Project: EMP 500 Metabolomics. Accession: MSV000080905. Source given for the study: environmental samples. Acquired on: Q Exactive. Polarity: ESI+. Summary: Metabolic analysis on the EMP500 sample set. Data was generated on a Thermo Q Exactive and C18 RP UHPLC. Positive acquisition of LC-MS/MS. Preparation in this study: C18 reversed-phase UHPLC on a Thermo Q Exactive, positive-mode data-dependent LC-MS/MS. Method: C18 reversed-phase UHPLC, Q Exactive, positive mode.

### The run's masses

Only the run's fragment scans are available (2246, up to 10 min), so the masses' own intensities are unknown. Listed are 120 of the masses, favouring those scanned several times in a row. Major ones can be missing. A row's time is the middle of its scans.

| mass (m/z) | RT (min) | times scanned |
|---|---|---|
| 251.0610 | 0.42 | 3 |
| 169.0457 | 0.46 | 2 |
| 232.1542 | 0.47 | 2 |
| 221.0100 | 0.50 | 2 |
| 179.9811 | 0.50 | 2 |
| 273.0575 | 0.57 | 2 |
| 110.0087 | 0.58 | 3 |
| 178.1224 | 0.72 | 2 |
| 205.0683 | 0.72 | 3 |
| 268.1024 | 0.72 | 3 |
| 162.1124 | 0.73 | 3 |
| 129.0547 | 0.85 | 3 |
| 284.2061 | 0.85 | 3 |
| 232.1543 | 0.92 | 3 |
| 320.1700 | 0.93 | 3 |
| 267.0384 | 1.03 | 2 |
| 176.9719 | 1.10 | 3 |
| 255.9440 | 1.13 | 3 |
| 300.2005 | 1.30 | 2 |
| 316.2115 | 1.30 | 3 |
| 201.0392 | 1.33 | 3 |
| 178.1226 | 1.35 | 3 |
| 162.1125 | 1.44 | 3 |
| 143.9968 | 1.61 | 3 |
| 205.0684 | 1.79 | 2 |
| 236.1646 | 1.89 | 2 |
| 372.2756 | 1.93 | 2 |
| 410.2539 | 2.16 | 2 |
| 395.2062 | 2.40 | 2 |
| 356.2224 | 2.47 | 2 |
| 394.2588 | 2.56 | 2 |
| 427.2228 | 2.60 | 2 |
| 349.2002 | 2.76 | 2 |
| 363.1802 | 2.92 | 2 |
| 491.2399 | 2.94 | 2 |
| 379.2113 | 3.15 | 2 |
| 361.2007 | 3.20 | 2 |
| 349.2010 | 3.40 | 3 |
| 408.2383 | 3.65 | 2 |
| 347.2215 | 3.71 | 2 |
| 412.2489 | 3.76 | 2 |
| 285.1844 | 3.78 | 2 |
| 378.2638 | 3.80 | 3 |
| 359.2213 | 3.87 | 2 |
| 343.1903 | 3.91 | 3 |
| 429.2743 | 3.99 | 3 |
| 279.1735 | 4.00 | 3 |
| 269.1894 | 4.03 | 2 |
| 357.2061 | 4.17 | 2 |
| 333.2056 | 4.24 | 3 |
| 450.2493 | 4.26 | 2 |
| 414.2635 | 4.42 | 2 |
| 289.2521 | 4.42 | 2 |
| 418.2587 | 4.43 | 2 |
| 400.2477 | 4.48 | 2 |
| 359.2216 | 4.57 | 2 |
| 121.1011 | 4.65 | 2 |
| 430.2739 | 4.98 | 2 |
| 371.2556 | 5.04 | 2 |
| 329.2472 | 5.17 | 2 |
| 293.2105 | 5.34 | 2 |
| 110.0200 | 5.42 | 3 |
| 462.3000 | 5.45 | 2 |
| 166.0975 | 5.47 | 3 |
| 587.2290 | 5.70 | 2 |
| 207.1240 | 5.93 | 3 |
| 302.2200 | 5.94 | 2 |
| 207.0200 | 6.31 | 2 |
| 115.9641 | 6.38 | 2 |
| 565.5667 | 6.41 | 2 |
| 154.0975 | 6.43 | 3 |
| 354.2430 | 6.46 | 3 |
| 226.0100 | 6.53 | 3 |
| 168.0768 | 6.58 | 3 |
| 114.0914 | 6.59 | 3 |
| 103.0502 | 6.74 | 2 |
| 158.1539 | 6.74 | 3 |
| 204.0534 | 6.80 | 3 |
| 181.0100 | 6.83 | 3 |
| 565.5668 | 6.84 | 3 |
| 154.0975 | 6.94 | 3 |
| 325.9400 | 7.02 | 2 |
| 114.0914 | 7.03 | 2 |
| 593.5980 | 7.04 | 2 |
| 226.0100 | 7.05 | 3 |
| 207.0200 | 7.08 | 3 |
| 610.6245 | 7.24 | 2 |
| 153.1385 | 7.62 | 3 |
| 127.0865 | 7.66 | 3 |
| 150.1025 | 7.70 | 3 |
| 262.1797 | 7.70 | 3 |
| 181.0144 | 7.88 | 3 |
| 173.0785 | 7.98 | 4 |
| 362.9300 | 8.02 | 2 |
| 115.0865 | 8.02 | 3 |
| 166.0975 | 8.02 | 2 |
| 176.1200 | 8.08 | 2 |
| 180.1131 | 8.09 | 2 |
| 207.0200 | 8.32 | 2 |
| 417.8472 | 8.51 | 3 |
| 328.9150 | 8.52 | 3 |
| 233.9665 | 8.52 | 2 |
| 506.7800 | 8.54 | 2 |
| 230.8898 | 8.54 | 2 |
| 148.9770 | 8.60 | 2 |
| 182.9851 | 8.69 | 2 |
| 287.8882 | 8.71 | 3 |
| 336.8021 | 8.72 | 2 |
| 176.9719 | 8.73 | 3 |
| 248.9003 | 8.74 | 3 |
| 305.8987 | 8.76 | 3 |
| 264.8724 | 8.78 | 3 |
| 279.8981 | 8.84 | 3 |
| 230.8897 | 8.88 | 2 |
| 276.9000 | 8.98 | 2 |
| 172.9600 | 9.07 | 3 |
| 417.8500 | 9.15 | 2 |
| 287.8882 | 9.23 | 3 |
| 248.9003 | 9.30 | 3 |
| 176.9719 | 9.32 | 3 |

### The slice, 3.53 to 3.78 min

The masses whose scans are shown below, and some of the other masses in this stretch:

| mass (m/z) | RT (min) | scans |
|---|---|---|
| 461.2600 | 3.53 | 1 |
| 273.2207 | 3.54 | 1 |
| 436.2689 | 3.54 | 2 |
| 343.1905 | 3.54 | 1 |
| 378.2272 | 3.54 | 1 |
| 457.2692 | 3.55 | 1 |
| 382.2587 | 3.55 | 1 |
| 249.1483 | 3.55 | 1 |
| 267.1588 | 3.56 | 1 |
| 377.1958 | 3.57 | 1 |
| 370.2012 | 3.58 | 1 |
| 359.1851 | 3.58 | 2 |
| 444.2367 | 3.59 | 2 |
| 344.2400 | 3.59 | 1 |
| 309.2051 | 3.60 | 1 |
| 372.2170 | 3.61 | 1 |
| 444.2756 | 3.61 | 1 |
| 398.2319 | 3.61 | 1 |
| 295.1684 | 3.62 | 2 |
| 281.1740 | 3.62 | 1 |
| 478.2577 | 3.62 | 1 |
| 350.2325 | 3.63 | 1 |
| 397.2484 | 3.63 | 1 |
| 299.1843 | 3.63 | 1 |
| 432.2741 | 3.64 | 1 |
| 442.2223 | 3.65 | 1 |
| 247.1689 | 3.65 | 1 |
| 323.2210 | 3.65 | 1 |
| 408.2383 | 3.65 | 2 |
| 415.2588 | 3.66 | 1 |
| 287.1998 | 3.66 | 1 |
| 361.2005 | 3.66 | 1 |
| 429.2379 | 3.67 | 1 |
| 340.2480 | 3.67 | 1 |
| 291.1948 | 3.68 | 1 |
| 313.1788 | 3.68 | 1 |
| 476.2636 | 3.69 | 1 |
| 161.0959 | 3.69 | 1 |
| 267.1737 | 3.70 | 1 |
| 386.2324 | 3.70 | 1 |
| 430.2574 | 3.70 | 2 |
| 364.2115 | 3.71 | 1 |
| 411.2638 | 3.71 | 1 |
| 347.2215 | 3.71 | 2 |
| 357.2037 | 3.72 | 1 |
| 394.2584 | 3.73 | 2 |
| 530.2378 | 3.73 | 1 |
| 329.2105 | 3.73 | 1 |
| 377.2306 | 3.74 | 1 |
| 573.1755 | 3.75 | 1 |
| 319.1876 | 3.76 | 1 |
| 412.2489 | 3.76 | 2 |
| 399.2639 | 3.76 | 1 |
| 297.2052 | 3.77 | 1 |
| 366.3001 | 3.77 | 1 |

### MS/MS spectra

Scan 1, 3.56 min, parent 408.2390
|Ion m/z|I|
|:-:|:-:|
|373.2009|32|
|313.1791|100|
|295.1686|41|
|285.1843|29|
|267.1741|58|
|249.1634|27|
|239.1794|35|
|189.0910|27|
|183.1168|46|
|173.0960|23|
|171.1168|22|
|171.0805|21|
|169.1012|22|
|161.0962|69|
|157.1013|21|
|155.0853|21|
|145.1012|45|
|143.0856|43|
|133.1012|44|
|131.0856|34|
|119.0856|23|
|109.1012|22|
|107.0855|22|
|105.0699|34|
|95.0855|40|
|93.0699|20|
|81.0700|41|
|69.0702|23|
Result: Ion C22H34NO6+, likely [M+NH4]+ of C22H30O6; structure open. Estimated probability 1.00.
Peak assignments:
  m/z 69.0702 C5H9+
  m/z 81.0700 C6H9+
  m/z 93.0699 C7H9+
  m/z 95.0855 C7H11+
  m/z 105.0699 C8H9+
  m/z 107.0855 C8H11+
  m/z 109.1012 C8H13+
  m/z 119.0856 C9H11+
  m/z 133.1012 C10H13+
  m/z 143.0856 C11H11+
  m/z 155.0853 C12H11+
  m/z 157.1013 C12H13+
  m/z 161.0962 C11H13O+
  m/z 169.1012 C13H13+
  m/z 171.0805 C12H11O+
  m/z 171.1168 C13H15+
  m/z 173.0960 C12H13O+
  m/z 183.1168 C14H15+
  m/z 189.0910 C12H13O2+
  m/z 239.1794 C18H23+
  m/z 249.1634 C19H21+
  m/z 267.1741 C19H23O+
  m/z 285.1843 C19H25O2+
  m/z 295.1686 C20H23O2+
  m/z 313.1791 C20H25O3+
  m/z 373.2009 C22H29O5+ loss of H2O + NH3

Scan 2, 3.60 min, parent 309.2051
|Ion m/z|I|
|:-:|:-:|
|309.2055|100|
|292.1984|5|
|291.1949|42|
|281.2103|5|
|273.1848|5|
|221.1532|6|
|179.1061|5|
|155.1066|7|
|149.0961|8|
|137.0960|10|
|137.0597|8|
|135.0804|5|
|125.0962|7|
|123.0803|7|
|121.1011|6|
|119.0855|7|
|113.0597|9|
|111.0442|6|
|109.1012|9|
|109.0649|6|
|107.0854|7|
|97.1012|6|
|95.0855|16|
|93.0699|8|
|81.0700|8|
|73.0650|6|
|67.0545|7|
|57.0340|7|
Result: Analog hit: FA 18:2;O3 | [M+H-2H2O]+ | delta +15.9949 | +O. 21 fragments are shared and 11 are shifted. That gives C18H29O4+. The formula is firmer than the structure.
Peak assignments:
  m/z 67.0545 C5H7+
  m/z 81.0700 C6H9+
  m/z 93.0699 C7H9+
  m/z 95.0855 C7H11+
  m/z 97.1012 C7H13+
  m/z 107.0854 C8H11+
  m/z 109.0649 C7H9O+
  m/z 109.1012 C8H13+
  m/z 111.0442 C6H7O2+
  m/z 113.0597 C6H9O2+
  m/z 119.0855 C9H11+
  m/z 121.1011 C9H13+
  m/z 123.0803 C8H11O+
  m/z 125.0962 C8H13O+
  m/z 135.0804 C9H11O+
  m/z 137.0597 C8H9O2+
  m/z 137.0960 C9H13O+
  m/z 149.0961 C10H13O+
  m/z 179.1061 C11H15O2+
  m/z 273.1848 C18H25O2+ loss of 2 H2O
  m/z 291.1949 C18H27O3+ loss of H2O
  m/z 309.2055 precursor

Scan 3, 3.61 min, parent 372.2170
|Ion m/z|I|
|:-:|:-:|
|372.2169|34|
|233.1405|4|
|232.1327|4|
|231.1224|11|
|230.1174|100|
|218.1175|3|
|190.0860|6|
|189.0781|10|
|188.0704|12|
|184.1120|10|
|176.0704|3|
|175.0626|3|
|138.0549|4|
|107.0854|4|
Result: Ion formula C22H30NO4+; adduct and structure open. Estimated probability 1.00.
Peak assignments:
  m/z 184.1120 C13H14N+
  m/z 188.0704 C11H10NO2+
  m/z 189.0781 C11H11NO2+•
  m/z 190.0860 C11H12NO2+
  m/z 230.1174 C14H16NO2+
  m/z 372.2169 precursor

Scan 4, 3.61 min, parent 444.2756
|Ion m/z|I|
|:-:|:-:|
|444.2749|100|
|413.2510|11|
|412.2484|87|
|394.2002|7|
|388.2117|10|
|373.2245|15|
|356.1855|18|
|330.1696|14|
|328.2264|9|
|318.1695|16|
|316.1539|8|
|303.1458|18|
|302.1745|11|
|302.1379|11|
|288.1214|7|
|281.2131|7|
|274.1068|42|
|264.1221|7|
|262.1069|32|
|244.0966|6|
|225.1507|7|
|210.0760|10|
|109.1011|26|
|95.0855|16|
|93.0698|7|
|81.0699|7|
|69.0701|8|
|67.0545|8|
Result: Ranked ion formulas (unconfirmed): C26H38NO5+ 0.27. Low-mass fragments fit 109.1011 C8H13+, 95.0855 C7H11+, 93.0698 C7H9+, 81.0699 C6H9+, 69.0701 C5H9+, 67.0545 C5H7+.

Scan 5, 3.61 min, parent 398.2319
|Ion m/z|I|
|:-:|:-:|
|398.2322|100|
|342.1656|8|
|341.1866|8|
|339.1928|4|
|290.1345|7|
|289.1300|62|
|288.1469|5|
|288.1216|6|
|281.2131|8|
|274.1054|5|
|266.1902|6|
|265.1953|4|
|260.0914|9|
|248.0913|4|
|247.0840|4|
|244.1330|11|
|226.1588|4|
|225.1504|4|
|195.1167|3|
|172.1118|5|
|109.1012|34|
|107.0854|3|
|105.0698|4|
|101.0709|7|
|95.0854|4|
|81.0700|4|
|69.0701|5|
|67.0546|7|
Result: Ion formula probably C24H32NO4+. Another ion of the same compound would help confirm this. Estimated probability 0.85.
Peak assignments:
  m/z 67.0546 C5H7+
  m/z 69.0701 C5H9+
  m/z 81.0700 C6H9+
  m/z 95.0854 C7H11+
  m/z 105.0698 C8H9+
  m/z 107.0854 C8H11+
  m/z 109.1012 C8H13+
  m/z 172.1118 C12H14N+
  m/z 195.1167 C15H15+
  m/z 226.1588 C16H20N+
  m/z 244.1330 C15H18NO2+
  m/z 248.0913 C13H14NO4+
  m/z 260.0914 C14H14NO4+
  m/z 265.1953 C20H25+
  m/z 266.1902 C19H24N+
  m/z 281.2131 C20H27N+•
  m/z 289.1300 C16H19NO4+•
  m/z 398.2322 precursor

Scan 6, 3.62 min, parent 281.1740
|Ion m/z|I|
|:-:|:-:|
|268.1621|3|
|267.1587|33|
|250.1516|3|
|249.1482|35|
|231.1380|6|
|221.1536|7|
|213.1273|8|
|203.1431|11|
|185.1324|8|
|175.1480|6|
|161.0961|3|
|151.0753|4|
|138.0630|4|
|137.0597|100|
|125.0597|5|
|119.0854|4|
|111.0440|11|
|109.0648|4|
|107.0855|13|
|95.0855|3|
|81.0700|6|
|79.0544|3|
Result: Ion C16H25O4+, likely [M+H]+ of C16H24O4; structure open. Estimated probability 0.86.
Peak assignments:
  m/z 81.0700 C6H9+
  m/z 107.0855 C8H11+
  m/z 111.0440 C6H7O2+
  m/z 125.0597 C7H9O2+
  m/z 137.0597 C8H9O2+
  m/z 175.1480 C13H19+
  m/z 185.1324 C14H17+
  m/z 203.1431 C14H19O+ loss of C2H6O3
  m/z 213.1273 C15H17O+
  m/z 221.1536 C14H21O2+ loss of C2H4O2
  m/z 231.1380 C15H19O2+
  m/z 249.1482 C15H21O3+ loss of CH4O
  m/z 267.1587 C15H23O4+ loss of CH2

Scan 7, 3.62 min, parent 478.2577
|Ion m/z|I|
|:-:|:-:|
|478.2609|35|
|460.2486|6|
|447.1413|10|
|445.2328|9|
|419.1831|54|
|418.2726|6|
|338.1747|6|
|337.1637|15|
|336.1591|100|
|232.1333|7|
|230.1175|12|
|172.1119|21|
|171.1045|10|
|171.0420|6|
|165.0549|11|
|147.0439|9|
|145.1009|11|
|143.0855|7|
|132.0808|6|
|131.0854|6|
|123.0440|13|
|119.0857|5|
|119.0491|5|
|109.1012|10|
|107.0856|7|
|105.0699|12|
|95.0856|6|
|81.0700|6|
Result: Ion formula C29H36NO5+; adduct and structure open. Estimated probability 0.96.
Peak assignments:
  m/z 81.0700 C6H9+
  m/z 95.0856 C7H11+
  m/z 105.0699 C8H9+
  m/z 107.0856 C8H11+
  m/z 109.1012 C8H13+
  m/z 119.0491 C8H7O+
  m/z 119.0857 C9H11+
  m/z 123.0440 C7H7O2+
  m/z 132.0808 C9H10N+
  m/z 143.0855 C11H11+
  m/z 147.0439 C9H7O2+
  m/z 165.0549 C9H9O3+
  m/z 172.1119 C12H14N+
  m/z 230.1175 C14H16NO2+
  m/z 232.1333 C14H18NO2+
  m/z 336.1591 C21H22NO3+
  m/z 338.1747 C21H24NO3+
  m/z 460.2486 C29H34NO4+ loss of H2O
  m/z 478.2609 precursor

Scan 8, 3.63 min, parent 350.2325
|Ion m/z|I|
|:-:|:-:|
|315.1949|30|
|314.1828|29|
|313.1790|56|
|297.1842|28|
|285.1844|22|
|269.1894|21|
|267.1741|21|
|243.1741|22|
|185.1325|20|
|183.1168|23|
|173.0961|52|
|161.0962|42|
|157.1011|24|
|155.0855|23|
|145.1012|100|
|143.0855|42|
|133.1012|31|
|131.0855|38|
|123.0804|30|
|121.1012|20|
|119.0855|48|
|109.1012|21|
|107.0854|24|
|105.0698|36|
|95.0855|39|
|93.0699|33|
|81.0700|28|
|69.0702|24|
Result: Ion C20H32NO4+, likely [M+NH4]+ of C20H28O4; structure open. Estimated probability 0.97.
Peak assignments:
  m/z 69.0702 C5H9+
  m/z 81.0700 C6H9+
  m/z 93.0699 C7H9+
  m/z 95.0855 C7H11+
  m/z 105.0698 C8H9+
  m/z 107.0854 C8H11+
  m/z 109.1012 C8H13+
  m/z 119.0855 C9H11+
  m/z 121.1012 C9H13+
  m/z 123.0804 C8H11O+
  m/z 133.1012 C10H13+
  m/z 143.0855 C11H11+
  m/z 155.0855 C12H11+
  m/z 157.1011 C12H13+
  m/z 161.0962 C11H13O+
  m/z 173.0961 C12H13O+
  m/z 183.1168 C14H15+
  m/z 185.1325 C14H17+
  m/z 243.1741 C17H23O+
  m/z 267.1741 C19H23O+
  m/z 269.1894 C19H25O+
  m/z 285.1844 C19H25O2+
  m/z 297.1842 C20H25O2+ loss of 2 H2O + NH3
  m/z 315.1949 C20H27O3+ loss of H2O + NH3

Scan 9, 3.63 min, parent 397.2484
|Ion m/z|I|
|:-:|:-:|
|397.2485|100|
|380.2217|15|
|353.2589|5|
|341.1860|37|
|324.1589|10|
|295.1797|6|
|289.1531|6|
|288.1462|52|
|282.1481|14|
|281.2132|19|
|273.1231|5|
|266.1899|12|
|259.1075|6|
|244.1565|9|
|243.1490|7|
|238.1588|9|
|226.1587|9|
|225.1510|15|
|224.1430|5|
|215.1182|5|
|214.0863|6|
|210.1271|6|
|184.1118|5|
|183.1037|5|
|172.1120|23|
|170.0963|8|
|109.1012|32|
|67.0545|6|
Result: Precursor ion composition C24H33N2O3+; no structure assigned.
Peak assignments:
  m/z 67.0545 C5H7+
  m/z 109.1012 C8H13+
  m/z 170.0963 C12H12N+
  m/z 172.1120 C12H14N+
  m/z 183.1037 C13H13N+•
  m/z 184.1118 C13H14N+
  m/z 210.1271 C15H16N+
  m/z 214.0863 C13H12NO2+
  m/z 215.1182 C13H15N2O+
  m/z 224.1430 C16H18N+
  m/z 225.1510 C16H19N+•
  m/z 226.1587 C16H20N+
  m/z 238.1588 C17H20N+
  m/z 243.1490 C15H19N2O+
  m/z 244.1565 C15H20N2O+•
  m/z 259.1075 C14H15N2O3+
  m/z 266.1899 C19H24N+
  m/z 273.1231 C15H17N2O3+
  m/z 281.2132 C20H27N+•
  m/z 282.1481 C18H20NO2+
  m/z 288.1462 C16H20N2O3+•
  m/z 295.1797 C19H23N2O+
  m/z 324.1589 C20H22NO3+ loss of C4H11N
  m/z 341.1860 C20H25N2O3+ loss of C4H8
  m/z 353.2589 C23H33N2O+ loss of CO2
  m/z 380.2217 C24H30NO3+ loss of NH3
  m/z 397.2485 precursor

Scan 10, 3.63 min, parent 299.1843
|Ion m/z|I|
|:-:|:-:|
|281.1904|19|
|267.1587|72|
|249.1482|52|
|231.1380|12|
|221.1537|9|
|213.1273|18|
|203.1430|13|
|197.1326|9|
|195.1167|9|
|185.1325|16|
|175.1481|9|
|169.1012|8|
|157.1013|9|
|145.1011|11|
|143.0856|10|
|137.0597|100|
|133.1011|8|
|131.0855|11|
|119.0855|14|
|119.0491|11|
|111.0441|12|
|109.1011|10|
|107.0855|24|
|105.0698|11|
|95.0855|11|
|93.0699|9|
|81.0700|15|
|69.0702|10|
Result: Ion C16H27O5+, likely [M+H]+ of C16H26O5; structure open. Estimated probability 0.94.
Peak assignments:
  m/z 69.0702 C5H9+
  m/z 81.0700 C6H9+
  m/z 93.0699 C7H9+
  m/z 95.0855 C7H11+
  m/z 105.0698 C8H9+
  m/z 107.0855 C8H11+
  m/z 109.1011 C8H13+
  m/z 111.0441 C6H7O2+
  m/z 119.0491 C8H7O+
  m/z 119.0855 C9H11+
  m/z 133.1011 C10H13+
  m/z 137.0597 C8H9O2+
  m/z 143.0856 C11H11+
  m/z 157.1013 C12H13+
  m/z 169.1012 C13H13+
  m/z 175.1481 C13H19+
  m/z 185.1325 C14H17+
  m/z 195.1167 C15H15+
  m/z 197.1326 C15H17+
  m/z 203.1430 C14H19O+
  m/z 213.1273 C15H17O+
  m/z 221.1537 C14H21O2+ loss of C2H6O3
  m/z 231.1380 C15H19O2+
  m/z 249.1482 C15H21O3+
  m/z 267.1587 C15H23O4+ loss of CH4O
Structure candidates for C16H26O5 [M+H]+, most likely first:
  13% 9-(2-methoxy-3,4-dimethyl-5-oxofuran-2-yl)nonanoic acid, COC1(CCCCCCCCC(=O)O)OC(=O)C(C)=C1C (in silico)
  87% other

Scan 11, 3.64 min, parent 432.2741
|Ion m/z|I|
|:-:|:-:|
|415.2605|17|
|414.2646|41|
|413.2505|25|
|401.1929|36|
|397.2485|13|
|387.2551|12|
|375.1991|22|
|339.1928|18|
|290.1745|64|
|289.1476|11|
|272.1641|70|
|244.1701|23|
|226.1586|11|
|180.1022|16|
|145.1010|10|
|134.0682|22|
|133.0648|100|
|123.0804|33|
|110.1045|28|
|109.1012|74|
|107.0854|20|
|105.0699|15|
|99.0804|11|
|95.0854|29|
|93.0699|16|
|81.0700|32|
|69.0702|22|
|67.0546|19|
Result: Ion formula C25H38NO5+; adduct and structure open. Estimated probability 0.95.
Peak assignments:
  m/z 67.0546 C5H7+
  m/z 69.0702 C5H9+
  m/z 81.0700 C6H9+
  m/z 93.0699 C7H9+
  m/z 95.0854 C7H11+
  m/z 99.0804 C6H11O+
  m/z 105.0699 C8H9+
  m/z 107.0854 C8H11+
  m/z 109.1012 C8H13+
  m/z 123.0804 C8H11O+
  m/z 133.0648 C9H9O+
  m/z 180.1022 C10H14NO2+
  m/z 226.1586 C16H20N+
  m/z 244.1701 C16H22NO+
  m/z 272.1641 C17H22NO2+
  m/z 290.1745 C17H24NO3+
  m/z 414.2646 C25H36NO4+ loss of H2O

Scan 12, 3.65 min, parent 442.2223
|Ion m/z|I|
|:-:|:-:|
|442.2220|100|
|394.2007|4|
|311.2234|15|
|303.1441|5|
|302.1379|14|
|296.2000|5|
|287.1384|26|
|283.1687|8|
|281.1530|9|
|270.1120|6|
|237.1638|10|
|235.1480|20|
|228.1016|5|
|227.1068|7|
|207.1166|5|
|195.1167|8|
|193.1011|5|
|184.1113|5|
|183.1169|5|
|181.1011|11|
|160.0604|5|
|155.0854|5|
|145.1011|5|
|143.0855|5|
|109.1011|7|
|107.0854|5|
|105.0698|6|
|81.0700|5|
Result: Ion formula C25H32NO6+; adduct and structure open. Estimated probability 0.97.
Peak assignments:
  m/z 81.0700 C6H9+
  m/z 105.0698 C8H9+
  m/z 107.0854 C8H11+
  m/z 109.1011 C8H13+
  m/z 143.0855 C11H11+
  m/z 155.0854 C12H11+
  m/z 160.0604 C6H10NO4+
  m/z 181.1011 C14H13+
  m/z 183.1169 C14H15+
  m/z 184.1113 C13H14N+
  m/z 193.1011 C15H13+
  m/z 195.1167 C15H15+
  m/z 207.1166 C16H15+
  m/z 227.1068 C15H15O2+
  m/z 228.1016 C14H14NO2+
  m/z 235.1480 C18H19+
  m/z 237.1638 C18H21+
  m/z 270.1120 C16H16NO3+
  m/z 281.1530 C19H21O2+
  m/z 283.1687 C19H23O2+
  m/z 296.2000 C20H26NO+
  m/z 302.1379 C17H20NO4+
  m/z 311.2234 C21H29NO+•
  m/z 394.2007 C24H28NO4+ loss of CH4O2
  m/z 442.2220 precursor

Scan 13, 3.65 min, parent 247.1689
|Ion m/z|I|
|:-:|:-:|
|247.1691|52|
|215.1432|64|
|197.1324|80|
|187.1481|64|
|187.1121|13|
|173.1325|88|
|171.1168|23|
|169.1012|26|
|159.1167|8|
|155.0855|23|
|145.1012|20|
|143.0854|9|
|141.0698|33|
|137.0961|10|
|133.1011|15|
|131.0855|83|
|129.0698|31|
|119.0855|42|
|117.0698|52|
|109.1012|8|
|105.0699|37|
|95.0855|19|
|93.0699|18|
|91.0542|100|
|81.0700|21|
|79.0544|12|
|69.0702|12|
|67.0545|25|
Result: Ion formula C16H23O2+; adduct and structure open. Estimated probability 1.00.
Peak assignments:
  m/z 67.0545 C5H7+
  m/z 69.0702 C5H9+
  m/z 79.0544 C6H7+
  m/z 81.0700 C6H9+
  m/z 91.0542 C7H7+
  m/z 93.0699 C7H9+
  m/z 95.0855 C7H11+
  m/z 105.0699 C8H9+
  m/z 109.1012 C8H13+
  m/z 117.0698 C9H9+
  m/z 119.0855 C9H11+
  m/z 129.0698 C10H9+
  m/z 133.1011 C10H13+
  m/z 137.0961 C9H13O+
  m/z 143.0854 C11H11+
  m/z 159.1167 C12H15+ loss of C4H8O2
  m/z 169.1012 C13H13+
  m/z 171.1168 C13H15+ loss of C3H8O2
  m/z 173.1325 C13H17+ loss of C3H6O2
  m/z 187.1121 C13H15O+ loss of C3H8O
  m/z 187.1481 C14H19+ loss of C2H4O2
  m/z 197.1324 C15H17+
  m/z 215.1432 C15H19O+ loss of CH4O
  m/z 247.1691 precursor

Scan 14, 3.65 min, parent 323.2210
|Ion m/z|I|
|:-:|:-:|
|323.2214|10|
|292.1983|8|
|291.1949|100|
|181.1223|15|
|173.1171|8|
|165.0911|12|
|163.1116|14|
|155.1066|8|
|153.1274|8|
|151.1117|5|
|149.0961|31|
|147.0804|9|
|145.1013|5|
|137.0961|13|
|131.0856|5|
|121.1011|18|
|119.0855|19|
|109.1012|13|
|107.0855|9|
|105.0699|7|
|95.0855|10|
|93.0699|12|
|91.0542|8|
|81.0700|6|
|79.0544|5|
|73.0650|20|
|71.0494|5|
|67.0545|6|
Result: A weak lead: FA 18:4;O2 methyl ester, C19H30O4, [M+H]+. Estimated probability 0.54.
Peak assignments:
  m/z 67.0545 C5H7+
  m/z 71.0494 C4H7O+
  m/z 73.0650 C4H9O+
  m/z 79.0544 C6H7+
  m/z 81.0700 C6H9+
  m/z 91.0542 C7H7+
  m/z 93.0699 C7H9+
  m/z 95.0855 C7H11+
  m/z 105.0699 C8H9+
  m/z 107.0855 C8H11+
  m/z 109.1012 C8H13+
  m/z 119.0855 C9H11+
  m/z 121.1011 C9H13+
  m/z 137.0961 C9H13O+
  m/z 147.0804 C10H11O+
  m/z 149.0961 C10H13O+
  m/z 151.1117 C10H15O+
  m/z 153.1274 C10H17O+
  m/z 155.1066 C9H15O2+
  m/z 163.1116 C11H15O+
  m/z 165.0911 C10H13O2+
  m/z 173.1171 C9H17O3+
  m/z 181.1223 C11H17O2+
  m/z 291.1949 C18H27O3+ loss of CH4O
  m/z 323.2214 precursor

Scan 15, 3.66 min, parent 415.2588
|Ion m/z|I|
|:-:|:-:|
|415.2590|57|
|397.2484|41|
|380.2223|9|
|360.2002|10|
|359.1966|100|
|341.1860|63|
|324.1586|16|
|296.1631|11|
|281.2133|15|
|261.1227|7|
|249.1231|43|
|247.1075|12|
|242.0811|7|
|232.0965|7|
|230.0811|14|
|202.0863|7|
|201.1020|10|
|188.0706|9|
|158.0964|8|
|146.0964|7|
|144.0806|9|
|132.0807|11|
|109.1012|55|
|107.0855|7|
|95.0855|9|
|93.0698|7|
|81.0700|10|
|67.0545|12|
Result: Ion formula C24H35N2O4+; adduct and structure open. Estimated probability 0.95.
Peak assignments:
  m/z 67.0545 C5H7+
  m/z 81.0700 C6H9+
  m/z 93.0698 C7H9+
  m/z 95.0855 C7H11+
  m/z 107.0855 C8H11+
  m/z 109.1012 C8H13+
  m/z 132.0807 C9H10N+
  m/z 144.0806 C10H10N+
  m/z 146.0964 C10H12N+
  m/z 158.0964 C11H12N+
  m/z 188.0706 C11H10NO2+
  m/z 201.1020 C12H13N2O+
  m/z 202.0863 C12H12NO2+
  m/z 230.0811 C13H12NO3+
  m/z 232.0965 C13H14NO3+
  m/z 242.0811 C14H12NO3+
  m/z 247.1075 C13H15N2O3+
  m/z 249.1231 C13H17N2O3+
  m/z 261.1227 C14H17N2O3+
  m/z 281.2133 C20H27N+•
  m/z 341.1860 C20H25N2O3+ loss of C4H10O
  m/z 359.1966 C20H27N2O4+ loss of C4H8
  m/z 380.2223 C24H30NO3+ loss of H2O + NH3
  m/z 397.2484 C24H33N2O3+ loss of H2O
  m/z 415.2590 precursor

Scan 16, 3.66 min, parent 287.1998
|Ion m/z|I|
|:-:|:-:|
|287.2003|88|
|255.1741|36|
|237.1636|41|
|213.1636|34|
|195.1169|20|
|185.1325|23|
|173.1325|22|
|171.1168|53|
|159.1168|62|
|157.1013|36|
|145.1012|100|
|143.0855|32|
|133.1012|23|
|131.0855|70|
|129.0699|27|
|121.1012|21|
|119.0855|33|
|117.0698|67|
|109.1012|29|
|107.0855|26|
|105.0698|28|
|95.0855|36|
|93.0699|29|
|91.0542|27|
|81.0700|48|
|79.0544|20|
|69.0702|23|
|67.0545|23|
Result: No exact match. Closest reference: FA 20:5;O ([M+H-H2O]+ 301.2162), shifted by -14.0157 (-CH2). (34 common, 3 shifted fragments) Ion formula C19H27O2+. The scaffold is a hypothesis.
Peak assignments:
  m/z 67.0545 C5H7+
  m/z 69.0702 C5H9+
  m/z 79.0544 C6H7+
  m/z 81.0700 C6H9+
  m/z 91.0542 C7H7+
  m/z 93.0699 C7H9+
  m/z 95.0855 C7H11+
  m/z 105.0698 C8H9+
  m/z 107.0855 C8H11+
  m/z 109.1012 C8H13+
  m/z 117.0698 C9H9+
  m/z 119.0855 C9H11+
  m/z 121.1012 C9H13+
  m/z 129.0699 C10H9+
  m/z 133.1012 C10H13+
  m/z 143.0855 C11H11+
  m/z 157.1013 C12H13+
  m/z 159.1168 C12H15+
  m/z 171.1168 C13H15+
  m/z 173.1325 C13H17+
  m/z 185.1325 C14H17+
  m/z 237.1636 C18H21+
  m/z 255.1741 C18H23O+ loss of CH4O
  m/z 287.2003 precursor

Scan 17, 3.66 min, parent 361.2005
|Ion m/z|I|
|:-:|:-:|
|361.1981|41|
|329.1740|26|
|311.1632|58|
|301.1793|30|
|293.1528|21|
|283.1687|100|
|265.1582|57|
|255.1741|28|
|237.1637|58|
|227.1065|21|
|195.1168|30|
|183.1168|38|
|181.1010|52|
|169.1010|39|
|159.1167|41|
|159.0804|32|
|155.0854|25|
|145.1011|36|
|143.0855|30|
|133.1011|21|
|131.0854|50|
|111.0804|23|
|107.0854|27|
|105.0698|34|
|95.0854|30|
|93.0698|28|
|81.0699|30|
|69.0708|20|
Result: Ion formula C21H29O5+; adduct and structure open. Estimated probability 1.00.
Peak assignments:
  m/z 69.0708 C5H9+
  m/z 81.0699 C6H9+
  m/z 93.0698 C7H9+
  m/z 95.0854 C7H11+
  m/z 105.0698 C8H9+
  m/z 107.0854 C8H11+
  m/z 111.0804 C7H11O+
  m/z 133.1011 C10H13+
  m/z 143.0855 C11H11+
  m/z 155.0854 C12H11+
  m/z 159.0804 C11H11O+
  m/z 159.1167 C12H15+
  m/z 169.1010 C13H13+
  m/z 181.1010 C14H13+
  m/z 183.1168 C14H15+
  m/z 195.1168 C15H15+
  m/z 227.1065 C15H15O2+
  m/z 237.1637 C18H21+
  m/z 255.1741 C18H23O+
  m/z 265.1582 C19H21O+
  m/z 283.1687 C19H23O2+ loss of C2H6O3
  m/z 293.1528 C20H21O2+
  m/z 301.1793 C19H25O3+ loss of C2H4O2
  m/z 311.1632 C20H23O3+
  m/z 329.1740 C20H25O4+ loss of CH4O
  m/z 361.1981 precursor

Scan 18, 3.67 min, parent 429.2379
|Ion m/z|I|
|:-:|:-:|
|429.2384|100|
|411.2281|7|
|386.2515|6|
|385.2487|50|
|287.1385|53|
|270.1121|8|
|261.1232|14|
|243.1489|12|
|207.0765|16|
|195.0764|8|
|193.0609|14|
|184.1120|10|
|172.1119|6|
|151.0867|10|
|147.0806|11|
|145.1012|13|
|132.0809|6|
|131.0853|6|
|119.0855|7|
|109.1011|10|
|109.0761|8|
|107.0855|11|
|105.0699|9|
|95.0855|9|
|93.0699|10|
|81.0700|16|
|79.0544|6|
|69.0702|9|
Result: Ion formula probably C24H33N2O5+. Estimated probability 0.80.
Peak assignments:
  m/z 69.0702 C5H9+
  m/z 79.0544 C6H7+
  m/z 81.0700 C6H9+
  m/z 93.0699 C7H9+
  m/z 95.0855 C7H11+
  m/z 105.0699 C8H9+
  m/z 107.0855 C8H11+
  m/z 109.0761 C6H9N2+
  m/z 109.1011 C8H13+
  m/z 119.0855 C9H11+
  m/z 132.0809 C9H10N+
  m/z 147.0806 C10H11O+
  m/z 151.0867 C8H11N2O+
  m/z 172.1119 C12H14N+
  m/z 184.1120 C13H14N+
  m/z 193.0609 C9H9N2O3+
  m/z 195.0764 C9H11N2O3+
  m/z 207.0765 C10H11N2O3+
  m/z 243.1489 C15H19N2O+
  m/z 261.1232 C14H17N2O3+
  m/z 270.1121 C16H16NO3+
  m/z 287.1385 C16H19N2O3+
  m/z 385.2487 C23H33N2O3+ loss of CO2
  m/z 411.2281 C24H31N2O4+ loss of H2O
  m/z 429.2384 precursor

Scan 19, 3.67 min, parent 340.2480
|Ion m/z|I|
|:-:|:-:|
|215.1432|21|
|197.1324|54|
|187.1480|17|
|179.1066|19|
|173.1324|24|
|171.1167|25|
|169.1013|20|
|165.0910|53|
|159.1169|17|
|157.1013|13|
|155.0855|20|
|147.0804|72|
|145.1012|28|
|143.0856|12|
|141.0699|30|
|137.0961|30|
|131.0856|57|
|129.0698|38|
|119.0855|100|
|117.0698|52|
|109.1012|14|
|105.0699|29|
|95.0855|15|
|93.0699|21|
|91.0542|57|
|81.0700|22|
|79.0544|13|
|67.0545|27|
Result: Ion C19H34NO4+, likely [M+NH4]+ of C19H30O4; structure open. Estimated probability 0.92.
Peak assignments:
  m/z 67.0545 C5H7+
  m/z 79.0544 C6H7+
  m/z 81.0700 C6H9+
  m/z 91.0542 C7H7+
  m/z 93.0699 C7H9+
  m/z 95.0855 C7H11+
  m/z 105.0699 C8H9+
  m/z 109.1012 C8H13+
  m/z 117.0698 C9H9+
  m/z 119.0855 C9H11+
  m/z 129.0698 C10H9+
  m/z 137.0961 C9H13O+
  m/z 141.0699 C11H9+
  m/z 143.0856 C11H11+
  m/z 147.0804 C10H11O+
  m/z 155.0855 C12H11+
  m/z 157.1013 C12H13+
  m/z 159.1169 C12H15+
  m/z 165.0910 C10H13O2+
  m/z 169.1013 C13H13+
  m/z 171.1167 C13H15+
  m/z 173.1324 C13H17+
  m/z 179.1066 C11H15O2+

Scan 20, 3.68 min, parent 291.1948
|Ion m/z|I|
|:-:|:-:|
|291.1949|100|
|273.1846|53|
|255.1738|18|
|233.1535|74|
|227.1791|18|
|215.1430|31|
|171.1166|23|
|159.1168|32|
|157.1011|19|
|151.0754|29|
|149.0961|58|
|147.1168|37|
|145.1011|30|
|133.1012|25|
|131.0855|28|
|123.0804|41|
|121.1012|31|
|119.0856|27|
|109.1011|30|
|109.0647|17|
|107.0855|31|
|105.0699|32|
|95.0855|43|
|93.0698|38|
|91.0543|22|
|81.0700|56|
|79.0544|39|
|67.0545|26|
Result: Ion formula C18H27O3+; adduct and structure open. Estimated probability 1.00.
Peak assignments:
  m/z 67.0545 C5H7+
  m/z 79.0544 C6H7+
  m/z 81.0700 C6H9+
  m/z 91.0543 C7H7+
  m/z 93.0698 C7H9+
  m/z 95.0855 C7H11+
  m/z 105.0699 C8H9+
  m/z 107.0855 C8H11+
  m/z 109.0647 C7H9O+
  m/z 109.1011 C8H13+
  m/z 119.0856 C9H11+
  m/z 121.1012 C9H13+
  m/z 123.0804 C8H11O+
  m/z 133.1012 C10H13+
  m/z 147.1168 C11H15+
  m/z 149.0961 C10H13O+
  m/z 151.0754 C9H11O2+
  m/z 157.1011 C12H13+
  m/z 159.1168 C12H15+
  m/z 171.1166 C13H15+
  m/z 215.1430 C15H19O+ loss of C3H8O2
  m/z 227.1791 C17H23+ loss of CH2O2 + H2O
  m/z 233.1535 C15H21O2+ loss of C3H6O
  m/z 255.1738 C18H23O+ loss of 2 H2O
  m/z 273.1846 C18H25O2+ loss of H2O
  m/z 291.1949 precursor

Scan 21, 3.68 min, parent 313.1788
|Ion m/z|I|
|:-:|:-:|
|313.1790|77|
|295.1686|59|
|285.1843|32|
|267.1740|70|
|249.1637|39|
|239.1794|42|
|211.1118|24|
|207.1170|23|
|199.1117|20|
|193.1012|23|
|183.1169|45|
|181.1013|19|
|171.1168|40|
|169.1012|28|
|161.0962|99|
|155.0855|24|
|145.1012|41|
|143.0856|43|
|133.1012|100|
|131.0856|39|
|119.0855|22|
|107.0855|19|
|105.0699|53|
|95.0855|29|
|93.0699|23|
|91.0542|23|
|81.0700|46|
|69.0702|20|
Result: Ion formula C20H25O3+; adduct and structure open. Estimated probability 1.00.
Peak assignments:
  m/z 69.0702 C5H9+
  m/z 81.0700 C6H9+
  m/z 91.0542 C7H7+
  m/z 93.0699 C7H9+
  m/z 95.0855 C7H11+
  m/z 105.0699 C8H9+
  m/z 107.0855 C8H11+
  m/z 119.0855 C9H11+
  m/z 133.1012 C10H13+
  m/z 143.0856 C11H11+
  m/z 155.0855 C12H11+
  m/z 161.0962 C11H13O+
  m/z 169.1012 C13H13+
  m/z 171.1168 C13H15+
  m/z 181.1013 C14H13+
  m/z 183.1169 C14H15+
  m/z 193.1012 C15H13+
  m/z 199.1117 C14H15O+
  m/z 207.1170 C16H15+
  m/z 211.1118 C15H15O+
  m/z 239.1794 C18H23+ loss of C2H2O3
  m/z 249.1637 C19H21+ loss of CH2O2 + H2O
  m/z 267.1740 C19H23O+ loss of CH2O2
  m/z 285.1843 C19H25O2+ loss of CO
  m/z 295.1686 C20H23O2+ loss of H2O
  m/z 313.1790 precursor

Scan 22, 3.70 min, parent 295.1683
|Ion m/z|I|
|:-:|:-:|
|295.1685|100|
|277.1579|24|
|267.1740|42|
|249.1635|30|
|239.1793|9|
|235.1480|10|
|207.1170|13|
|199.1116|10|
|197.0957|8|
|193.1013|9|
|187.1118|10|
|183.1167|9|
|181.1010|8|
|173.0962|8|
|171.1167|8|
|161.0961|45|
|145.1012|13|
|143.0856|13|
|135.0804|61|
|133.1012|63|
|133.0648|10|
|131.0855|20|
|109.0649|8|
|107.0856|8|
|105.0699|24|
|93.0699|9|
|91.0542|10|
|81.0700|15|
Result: Ion formula C20H23O2+; adduct and structure open. Estimated probability 1.00.
Peak assignments:
  m/z 81.0700 C6H9+
  m/z 91.0542 C7H7+
  m/z 93.0699 C7H9+
  m/z 105.0699 C8H9+
  m/z 107.0856 C8H11+
  m/z 109.0649 C7H9O+
  m/z 133.0648 C9H9O+
  m/z 133.1012 C10H13+
  m/z 135.0804 C9H11O+
  m/z 143.0856 C11H11+
  m/z 161.0961 C11H13O+
  m/z 171.1167 C13H15+
  m/z 173.0962 C12H13O+
  m/z 181.1010 C14H13+
  m/z 183.1167 C14H15+
  m/z 187.1118 C13H15O+
  m/z 193.1013 C15H13+
  m/z 197.0957 C14H13O+ loss of C6H10O
  m/z 199.1116 C14H15O+ loss of C6H8O
  m/z 207.1170 C16H15+ loss of C4H8O2
  m/z 235.1480 C18H19+ loss of C2H4O2
  m/z 239.1793 C18H23+ loss of C2O2
  m/z 249.1635 C19H21+ loss of CH2O2
  m/z 267.1740 C19H23O+ loss of CO
  m/z 277.1579 C20H21O+ loss of H2O
  m/z 295.1685 precursor

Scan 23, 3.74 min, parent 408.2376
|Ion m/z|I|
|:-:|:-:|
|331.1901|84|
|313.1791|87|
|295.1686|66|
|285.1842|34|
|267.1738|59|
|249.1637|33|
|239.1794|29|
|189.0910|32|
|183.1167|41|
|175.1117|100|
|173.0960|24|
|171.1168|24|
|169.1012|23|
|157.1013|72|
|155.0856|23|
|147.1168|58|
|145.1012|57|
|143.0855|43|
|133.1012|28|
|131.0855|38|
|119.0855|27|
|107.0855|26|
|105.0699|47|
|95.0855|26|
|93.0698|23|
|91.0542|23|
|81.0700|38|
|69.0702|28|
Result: Ion C22H34NO6+, likely [M+NH4]+ of C22H30O6; structure open. Estimated probability 0.99.
Peak assignments:
  m/z 69.0702 C5H9+
  m/z 81.0700 C6H9+
  m/z 91.0542 C7H7+
  m/z 93.0698 C7H9+
  m/z 95.0855 C7H11+
  m/z 105.0699 C8H9+
  m/z 107.0855 C8H11+
  m/z 119.0855 C9H11+
  m/z 133.1012 C10H13+
  m/z 143.0855 C11H11+
  m/z 147.1168 C11H15+
  m/z 155.0856 C12H11+
  m/z 157.1013 C12H13+
  m/z 169.1012 C13H13+
  m/z 171.1168 C13H15+
  m/z 173.0960 C12H13O+
  m/z 175.1117 C12H15O+
  m/z 183.1167 C14H15+
  m/z 189.0910 C12H13O2+
  m/z 239.1794 C18H23+
  m/z 249.1637 C19H21+
  m/z 267.1738 C19H23O+
  m/z 285.1842 C19H25O2+
  m/z 295.1686 C20H23O2+
  m/z 313.1791 C20H25O3+
  m/z 331.1901 C20H27O4+ loss of C2H7NO2

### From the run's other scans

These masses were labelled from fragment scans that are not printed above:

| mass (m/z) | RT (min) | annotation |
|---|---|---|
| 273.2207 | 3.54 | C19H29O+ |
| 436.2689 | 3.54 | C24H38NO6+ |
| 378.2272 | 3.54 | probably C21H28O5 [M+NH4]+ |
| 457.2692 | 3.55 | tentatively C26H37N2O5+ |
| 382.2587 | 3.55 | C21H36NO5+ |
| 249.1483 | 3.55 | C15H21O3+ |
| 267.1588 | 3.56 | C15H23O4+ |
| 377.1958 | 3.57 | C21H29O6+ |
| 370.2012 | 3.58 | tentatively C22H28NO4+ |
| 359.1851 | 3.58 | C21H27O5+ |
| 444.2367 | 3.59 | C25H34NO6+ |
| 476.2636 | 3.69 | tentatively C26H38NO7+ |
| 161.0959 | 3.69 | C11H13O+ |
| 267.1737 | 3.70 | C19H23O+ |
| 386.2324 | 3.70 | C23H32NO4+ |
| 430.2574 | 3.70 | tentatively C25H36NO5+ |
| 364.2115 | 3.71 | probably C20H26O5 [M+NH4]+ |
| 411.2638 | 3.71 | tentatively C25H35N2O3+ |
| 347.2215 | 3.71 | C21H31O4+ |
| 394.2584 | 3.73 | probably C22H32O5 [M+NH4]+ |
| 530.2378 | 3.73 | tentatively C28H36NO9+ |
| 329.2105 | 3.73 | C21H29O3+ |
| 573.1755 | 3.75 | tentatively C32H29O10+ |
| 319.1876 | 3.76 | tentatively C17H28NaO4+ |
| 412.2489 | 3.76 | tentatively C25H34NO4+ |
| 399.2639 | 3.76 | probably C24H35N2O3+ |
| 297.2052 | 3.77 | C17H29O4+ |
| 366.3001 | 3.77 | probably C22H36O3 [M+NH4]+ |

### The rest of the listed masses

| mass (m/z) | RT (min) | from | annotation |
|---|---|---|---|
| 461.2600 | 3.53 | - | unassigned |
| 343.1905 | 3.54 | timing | probably [M+H-H2O]+ of the molecule that gives 378.2272 (C21H28O5) |
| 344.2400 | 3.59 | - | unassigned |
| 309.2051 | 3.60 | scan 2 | C18H29O4+ |
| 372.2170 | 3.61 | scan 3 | C22H30NO4+ |
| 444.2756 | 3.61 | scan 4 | unassigned |
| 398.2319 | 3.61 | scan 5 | tentatively C24H32NO4+ |
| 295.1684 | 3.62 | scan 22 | C20H23O2+ |
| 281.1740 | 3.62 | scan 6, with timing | probably [M+H-H2O]+ of the molecule that gives 299.1843 (C16H26O5) |
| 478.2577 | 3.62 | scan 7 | C29H36NO5+ |
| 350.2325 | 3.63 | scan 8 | probably C20H28O4 [M+NH4]+ |
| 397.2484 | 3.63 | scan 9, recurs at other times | C24H33N2O3+ (perhaps background, or a peak's tail) |
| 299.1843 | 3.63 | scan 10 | probably C16H26O5 [M+H]+ |
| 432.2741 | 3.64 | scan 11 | C25H38NO5+ |
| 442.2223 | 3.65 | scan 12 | C25H32NO6+ |
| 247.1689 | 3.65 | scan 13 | C16H23O2+ |
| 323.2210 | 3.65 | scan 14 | tentatively FA 18:4;O2 methyl ester, C19H30O4 [M+H]+ |
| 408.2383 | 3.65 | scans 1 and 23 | probably C22H30O6 [M+NH4]+ |
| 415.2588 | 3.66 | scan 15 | C24H35N2O4+ |
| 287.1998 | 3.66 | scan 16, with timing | probably [M+H-2H2O]+ of the molecule that gives 340.2480 (C19H30O4) |
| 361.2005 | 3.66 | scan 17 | C21H29O5+ |
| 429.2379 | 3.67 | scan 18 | tentatively C24H33N2O5+ |
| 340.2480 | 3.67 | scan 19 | probably C19H30O4 [M+NH4]+ |
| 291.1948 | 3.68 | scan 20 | C18H27O3+ |
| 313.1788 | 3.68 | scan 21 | C20H25O3+ |
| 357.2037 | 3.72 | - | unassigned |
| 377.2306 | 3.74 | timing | probably [M+H]+ of the molecule that gives 394.2584 (C22H32O5) |

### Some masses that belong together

- At 3.54 min, 2 masses probably come from one molecule, C21H28O5: 378.2272 [M+NH4]+ and 343.1905 [M+H-H2O]+.
- At 3.63 min, 2 masses probably come from one molecule, C16H26O5: 299.1843 [M+H]+ and 281.1740 [M+H-H2O]+.
- At 3.67 min, 2 masses probably come from one molecule, C19H30O4: 340.2480 [M+NH4]+ and 287.1998 [M+H-2H2O]+.
- At 3.73 min, 2 masses probably come from one molecule, C22H32O5: 394.2584 [M+NH4]+ and 377.2306 [M+H]+.